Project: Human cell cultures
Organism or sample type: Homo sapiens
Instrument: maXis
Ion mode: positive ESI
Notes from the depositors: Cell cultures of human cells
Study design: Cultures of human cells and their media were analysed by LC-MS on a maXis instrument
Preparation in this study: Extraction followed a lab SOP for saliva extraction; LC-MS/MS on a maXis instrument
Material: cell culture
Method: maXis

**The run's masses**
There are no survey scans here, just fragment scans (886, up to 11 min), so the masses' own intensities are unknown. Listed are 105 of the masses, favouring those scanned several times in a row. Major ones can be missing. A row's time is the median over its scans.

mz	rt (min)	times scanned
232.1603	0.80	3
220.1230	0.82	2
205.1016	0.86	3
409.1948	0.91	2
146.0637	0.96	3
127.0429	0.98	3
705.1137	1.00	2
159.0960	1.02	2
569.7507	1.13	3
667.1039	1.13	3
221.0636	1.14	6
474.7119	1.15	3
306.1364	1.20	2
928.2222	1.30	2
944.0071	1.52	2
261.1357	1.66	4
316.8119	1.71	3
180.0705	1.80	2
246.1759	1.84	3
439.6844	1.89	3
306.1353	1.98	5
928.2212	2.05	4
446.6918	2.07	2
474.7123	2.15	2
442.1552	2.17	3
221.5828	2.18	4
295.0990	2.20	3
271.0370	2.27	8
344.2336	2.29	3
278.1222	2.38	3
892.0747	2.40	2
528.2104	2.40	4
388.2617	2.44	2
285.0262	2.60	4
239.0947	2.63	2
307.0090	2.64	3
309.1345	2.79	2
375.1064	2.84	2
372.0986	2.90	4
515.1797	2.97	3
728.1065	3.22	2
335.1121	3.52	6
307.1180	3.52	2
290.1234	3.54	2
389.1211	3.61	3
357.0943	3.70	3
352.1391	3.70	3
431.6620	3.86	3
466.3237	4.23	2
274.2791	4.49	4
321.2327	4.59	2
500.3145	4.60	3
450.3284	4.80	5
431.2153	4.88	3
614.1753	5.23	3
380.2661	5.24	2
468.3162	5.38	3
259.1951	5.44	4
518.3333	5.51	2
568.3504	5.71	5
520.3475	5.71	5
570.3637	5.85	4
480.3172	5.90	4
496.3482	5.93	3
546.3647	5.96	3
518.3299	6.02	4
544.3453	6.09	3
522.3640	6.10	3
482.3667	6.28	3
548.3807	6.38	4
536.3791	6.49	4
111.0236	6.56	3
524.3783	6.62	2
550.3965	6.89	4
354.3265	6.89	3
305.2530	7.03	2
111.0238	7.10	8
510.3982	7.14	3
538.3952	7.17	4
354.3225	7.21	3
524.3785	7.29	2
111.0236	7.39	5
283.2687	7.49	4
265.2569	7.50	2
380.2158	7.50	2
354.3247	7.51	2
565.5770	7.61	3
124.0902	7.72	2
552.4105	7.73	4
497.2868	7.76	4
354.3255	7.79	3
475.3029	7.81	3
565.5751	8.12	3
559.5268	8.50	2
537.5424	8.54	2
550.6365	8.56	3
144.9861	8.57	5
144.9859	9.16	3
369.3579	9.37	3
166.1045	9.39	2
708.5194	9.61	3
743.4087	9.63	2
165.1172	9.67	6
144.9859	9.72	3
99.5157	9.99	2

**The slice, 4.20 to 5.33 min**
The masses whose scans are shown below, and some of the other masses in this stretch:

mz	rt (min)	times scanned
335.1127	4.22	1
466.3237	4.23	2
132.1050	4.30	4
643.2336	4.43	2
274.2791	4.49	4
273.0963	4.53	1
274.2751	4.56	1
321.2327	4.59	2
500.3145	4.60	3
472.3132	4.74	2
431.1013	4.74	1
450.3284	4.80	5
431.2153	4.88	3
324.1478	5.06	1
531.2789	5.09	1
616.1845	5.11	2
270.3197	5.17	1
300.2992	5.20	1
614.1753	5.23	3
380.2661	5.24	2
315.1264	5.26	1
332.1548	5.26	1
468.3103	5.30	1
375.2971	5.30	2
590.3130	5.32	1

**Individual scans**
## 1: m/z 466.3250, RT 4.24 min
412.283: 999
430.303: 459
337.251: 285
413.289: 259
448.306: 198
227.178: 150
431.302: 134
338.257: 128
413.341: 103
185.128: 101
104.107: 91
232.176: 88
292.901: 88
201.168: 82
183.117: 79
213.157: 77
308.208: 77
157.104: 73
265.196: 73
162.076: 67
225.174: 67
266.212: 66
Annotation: Composition C26H44NO6+; not identified further. A better scan would help confirm this.
Peak formulas, by exact mass: 104.107 C5H14NO+; 162.076 C6H12NO4+; 183.117 C14H15+; 227.178 C17H23+; 266.212 C16H28NO2+; 308.208 C14H30NO6+ (loss of C12H14); 337.251 C24H33O+; 448.306 C26H42NO5+ (loss of H2O)

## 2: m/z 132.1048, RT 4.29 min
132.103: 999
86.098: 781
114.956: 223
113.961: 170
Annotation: C6H14NO2+; most likely C6H13NO2 as [M+H]+. No structure assigned. Class: Carboxylic acids and derivatives.
Chance of each structure for C6H13NO2 [M+H]+: Isoleucine, CCC(C)C(N)C(=O)O, p=13%; Leucine, CC(C)CC(N)C(=O)O, p=5%; other, p=82%
Peak formulas, by exact mass: 86.098 C5H12N+ (loss of CH2O2); 132.103 C6H14NO2+ (precursor)

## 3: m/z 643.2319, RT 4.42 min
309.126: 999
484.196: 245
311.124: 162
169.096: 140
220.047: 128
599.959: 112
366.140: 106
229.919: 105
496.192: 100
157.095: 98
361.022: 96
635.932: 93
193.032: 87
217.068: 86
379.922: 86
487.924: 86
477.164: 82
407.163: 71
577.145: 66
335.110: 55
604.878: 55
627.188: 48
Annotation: No annotation.

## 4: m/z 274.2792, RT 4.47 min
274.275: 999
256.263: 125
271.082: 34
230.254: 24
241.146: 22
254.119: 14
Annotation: Ion formula probably C16H36NO2+. A better scan would help confirm this.
Chance of each structure: Lauryldiethanolamine, CCCCCCCCCCCCN(CCO)CCO as [M+H]+, p=24%; Palmitic acid, CCCCCCCCCCCCCCCC(=O)O as [M+NH4]+, p=3%; other, p=73%
Peak formulas, by exact mass: 256.263 C16H34NO+ (loss of H2O); 274.275 C16H36NO2+ (precursor)

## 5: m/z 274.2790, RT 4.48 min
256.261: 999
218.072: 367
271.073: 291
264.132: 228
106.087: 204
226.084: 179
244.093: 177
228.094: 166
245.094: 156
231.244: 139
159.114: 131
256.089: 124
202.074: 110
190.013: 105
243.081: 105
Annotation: Ion formula probably C16H36NO2+. A better scan would help confirm this.

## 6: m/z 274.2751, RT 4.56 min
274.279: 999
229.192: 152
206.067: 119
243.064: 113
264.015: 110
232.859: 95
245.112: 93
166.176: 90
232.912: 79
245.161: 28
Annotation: Ion formula probably C16H36NO2+. A better scan would help confirm this.

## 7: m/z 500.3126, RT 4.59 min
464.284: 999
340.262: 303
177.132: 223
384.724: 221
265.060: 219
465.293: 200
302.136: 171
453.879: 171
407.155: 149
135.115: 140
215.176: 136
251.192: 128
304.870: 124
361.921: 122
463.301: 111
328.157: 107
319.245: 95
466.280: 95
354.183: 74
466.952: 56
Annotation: [M+H]+ of C26H45NO6S; a weak lead is Taurochenodeoxycholic acid, CC(CCC(=O)NCCS(=O)(=O)O)C1CCC2C3C(O)CC4CC(O)CCC4(C)C3CCC12C or something close to it. Class: Steroids and steroid derivatives.
Peak formulas, by exact mass: 177.132 C9H21OS+; 328.157 C16H26NO4S+ (loss of C10H20O2); 464.284 C26H42NO4S+ (loss of 2 H2O)

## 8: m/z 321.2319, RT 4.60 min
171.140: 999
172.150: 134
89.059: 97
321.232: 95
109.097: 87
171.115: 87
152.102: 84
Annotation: C16H33O6+; most likely C16H32O6 as [M+H]+. No structure assigned. Class: Fatty Acyls.
Chance of each structure for C16H32O6 [M+H]+: 2-[2-[2-(2-hydroxyethoxy)ethoxy]ethoxy]ethyl octanoate, CCCCCCCC(=O)OCCOCCOCCOCCO, p=36%; other, p=64%
Peak formulas, by exact mass: 89.059 C4H9O2+; 171.140 C10H19O2+ (loss of C6H14O4); 321.232 C16H33O6+ (precursor)

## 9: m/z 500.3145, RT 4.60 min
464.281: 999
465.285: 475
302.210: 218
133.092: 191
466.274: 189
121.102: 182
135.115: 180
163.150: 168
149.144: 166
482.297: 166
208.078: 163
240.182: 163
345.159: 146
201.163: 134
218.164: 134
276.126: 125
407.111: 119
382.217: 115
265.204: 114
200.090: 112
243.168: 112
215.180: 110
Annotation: Low-mass fragments fit 163.150 C12H19+, 121.102 C9H13+.

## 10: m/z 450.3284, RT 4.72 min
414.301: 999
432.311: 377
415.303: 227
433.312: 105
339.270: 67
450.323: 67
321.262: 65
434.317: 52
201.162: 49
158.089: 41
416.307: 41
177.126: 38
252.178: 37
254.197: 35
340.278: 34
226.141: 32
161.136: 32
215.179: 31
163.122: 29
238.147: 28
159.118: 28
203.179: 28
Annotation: Glycoursodeoxycholic acid, CC(CCC(=O)NCC(=O)O)C1CCC2C3C(O)CC4CC(O)CCC4(C)C3CCC12C or a close isomer (C26H43NO5, [M+H]+). Class: Steroids and steroid derivatives.
Peak formulas, by exact mass: 339.270 C24H35O+; 414.301 C26H40NO3+ (loss of 2 H2O); 432.311 C26H42NO4+ (loss of H2O); 450.323 C26H44NO5+ (precursor)

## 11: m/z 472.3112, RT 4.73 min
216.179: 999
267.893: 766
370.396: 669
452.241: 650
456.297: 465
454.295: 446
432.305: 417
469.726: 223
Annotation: Appears at about the same time as scan 10, and together they fit one molecule, C26H43NO5, as [M+H]+ there and [M+Na]+ here. The ion is then C26H43NNaO5+.

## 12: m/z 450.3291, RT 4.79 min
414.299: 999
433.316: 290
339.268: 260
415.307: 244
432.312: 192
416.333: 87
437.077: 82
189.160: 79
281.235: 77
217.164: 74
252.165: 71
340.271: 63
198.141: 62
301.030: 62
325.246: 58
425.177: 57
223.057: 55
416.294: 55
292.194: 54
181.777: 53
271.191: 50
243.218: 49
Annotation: C26H44NO5+; most likely C26H43NO5 as [M+H]+. No structure assigned. Class: Steroids and steroid derivatives. A better scan would help confirm this.
Peak formulas, by exact mass: 271.191 C15H27O4+ (loss of C11H17NO); 292.194 C17H26NO3+ (loss of C9H18O2); 339.268 C24H35O+; 414.299 C26H40NO3+ (loss of 2 H2O); 432.312 C26H42NO4+ (loss of H2O)

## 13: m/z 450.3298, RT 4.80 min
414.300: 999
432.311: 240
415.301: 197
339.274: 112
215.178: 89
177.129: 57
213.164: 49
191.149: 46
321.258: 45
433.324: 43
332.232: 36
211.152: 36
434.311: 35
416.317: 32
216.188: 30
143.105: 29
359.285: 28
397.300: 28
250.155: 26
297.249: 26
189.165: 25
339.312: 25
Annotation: C26H44NO5+; most likely C26H43NO5 as [M+H]+. No structure assigned. Class: Steroids and steroid derivatives. A better scan would help confirm this.
Peak formulas, by exact mass: 177.129 C12H17O+; 213.164 C16H21+; 215.178 C16H23+; 321.258 C24H33+; 414.300 C26H40NO3+ (loss of 2 H2O); 432.311 C26H42NO4+ (loss of H2O)

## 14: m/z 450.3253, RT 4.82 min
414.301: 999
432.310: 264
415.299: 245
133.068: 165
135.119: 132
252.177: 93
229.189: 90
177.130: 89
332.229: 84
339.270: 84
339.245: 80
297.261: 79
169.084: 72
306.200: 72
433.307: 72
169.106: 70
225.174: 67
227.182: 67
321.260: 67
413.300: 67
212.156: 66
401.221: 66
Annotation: C26H44NO5+; most likely C26H43NO5 as [M+H]+. No structure assigned. Class: Steroids and steroid derivatives.
Peak formulas, by exact mass: 135.119 C10H15+; 177.130 C12H17O+; 227.182 C17H23+; 297.261 C22H33+ (loss of C4H11NO5); 321.260 C24H33+; 339.270 C24H35O+; 414.301 C26H40NO3+ (loss of 2 H2O); 432.310 C26H42NO4+ (loss of H2O)

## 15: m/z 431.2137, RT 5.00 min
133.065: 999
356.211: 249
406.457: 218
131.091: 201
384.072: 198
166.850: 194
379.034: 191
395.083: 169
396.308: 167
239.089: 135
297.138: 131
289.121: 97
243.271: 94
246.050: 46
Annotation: Ion formula probably C24H31O7+. A better scan would help confirm this. Some main peaks are unassigned, so the spectrum may be mixed.

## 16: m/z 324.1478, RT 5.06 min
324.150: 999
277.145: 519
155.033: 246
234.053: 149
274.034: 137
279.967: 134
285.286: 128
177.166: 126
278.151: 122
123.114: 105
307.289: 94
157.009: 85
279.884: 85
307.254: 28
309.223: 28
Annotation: Ranked ion formulas (unconfirmed): C16H22NO6+ 0.29.

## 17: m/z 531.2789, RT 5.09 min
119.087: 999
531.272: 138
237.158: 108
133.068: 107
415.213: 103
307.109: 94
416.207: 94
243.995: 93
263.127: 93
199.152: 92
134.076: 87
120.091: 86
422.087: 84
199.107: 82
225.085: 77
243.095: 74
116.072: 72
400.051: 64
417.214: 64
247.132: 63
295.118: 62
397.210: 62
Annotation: Low-mass fragments fit 119.087 C9H11+, 116.072 C5H10NO2+.

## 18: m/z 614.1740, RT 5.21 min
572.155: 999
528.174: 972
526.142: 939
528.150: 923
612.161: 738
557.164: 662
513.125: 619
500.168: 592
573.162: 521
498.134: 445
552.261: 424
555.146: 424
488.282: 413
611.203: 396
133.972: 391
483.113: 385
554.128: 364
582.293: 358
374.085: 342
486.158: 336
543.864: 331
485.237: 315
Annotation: Precursor loses C3H2O3 to 528.174.

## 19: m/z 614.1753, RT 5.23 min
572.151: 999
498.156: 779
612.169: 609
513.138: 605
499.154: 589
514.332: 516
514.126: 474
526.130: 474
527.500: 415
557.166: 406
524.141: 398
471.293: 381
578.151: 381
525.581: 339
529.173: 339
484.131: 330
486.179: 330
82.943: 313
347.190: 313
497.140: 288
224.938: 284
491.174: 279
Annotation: Precursor loses 2 H2O to 578.151.

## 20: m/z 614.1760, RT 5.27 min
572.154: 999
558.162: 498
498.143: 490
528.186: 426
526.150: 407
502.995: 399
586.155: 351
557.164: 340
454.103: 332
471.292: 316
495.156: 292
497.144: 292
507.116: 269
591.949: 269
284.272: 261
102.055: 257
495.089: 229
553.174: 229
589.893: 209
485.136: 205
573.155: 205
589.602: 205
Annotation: Precursor loses C5H7NO3 to 485.136. Low-mass fragments fit 102.055 C4H8NO2+.

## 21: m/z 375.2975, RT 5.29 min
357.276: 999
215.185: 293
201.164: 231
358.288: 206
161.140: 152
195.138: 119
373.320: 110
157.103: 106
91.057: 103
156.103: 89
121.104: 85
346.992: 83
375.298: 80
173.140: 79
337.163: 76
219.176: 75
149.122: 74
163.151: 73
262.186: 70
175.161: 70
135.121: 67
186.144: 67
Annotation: Low-mass fragments fit 163.151 C12H19+, 161.140 C6H17N4O+.

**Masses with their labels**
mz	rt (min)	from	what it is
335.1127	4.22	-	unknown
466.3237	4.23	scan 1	probably C26H44NO6+
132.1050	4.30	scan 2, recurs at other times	probably C6H13NO2 [M+H]+ (perhaps background, or a peak's tail)
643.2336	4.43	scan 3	unknown
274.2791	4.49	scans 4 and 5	tentatively C16H36NO2+
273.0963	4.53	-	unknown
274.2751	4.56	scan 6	tentatively C16H36NO2+
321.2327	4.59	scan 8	probably C16H32O6 [M+H]+
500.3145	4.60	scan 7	tentatively Taurochenodeoxycholic acid or an isomer, C26H45NO6S [M+H]+
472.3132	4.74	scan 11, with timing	probably [M+Na]+ of the molecule that gives 450.3284 (Glycoursodeoxycholic acid or an isomer)
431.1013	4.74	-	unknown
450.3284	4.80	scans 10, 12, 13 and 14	Glycoursodeoxycholic acid or an isomer, C26H43NO5 [M+H]+
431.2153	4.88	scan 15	tentatively C24H31O7+ (the spectrum may be mixed)
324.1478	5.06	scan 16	unknown
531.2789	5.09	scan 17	unknown
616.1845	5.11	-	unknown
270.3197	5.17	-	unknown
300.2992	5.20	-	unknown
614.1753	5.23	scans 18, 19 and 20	unknown
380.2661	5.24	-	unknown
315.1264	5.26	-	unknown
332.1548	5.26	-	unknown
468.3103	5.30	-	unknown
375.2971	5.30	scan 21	unknown
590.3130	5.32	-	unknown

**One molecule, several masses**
- At 4.80 min, 2 masses probably come from one molecule, Glycoursodeoxycholic acid or an isomer (C26H43NO5): 450.3284 [M+H]+ and 472.3132 [M+Na]+.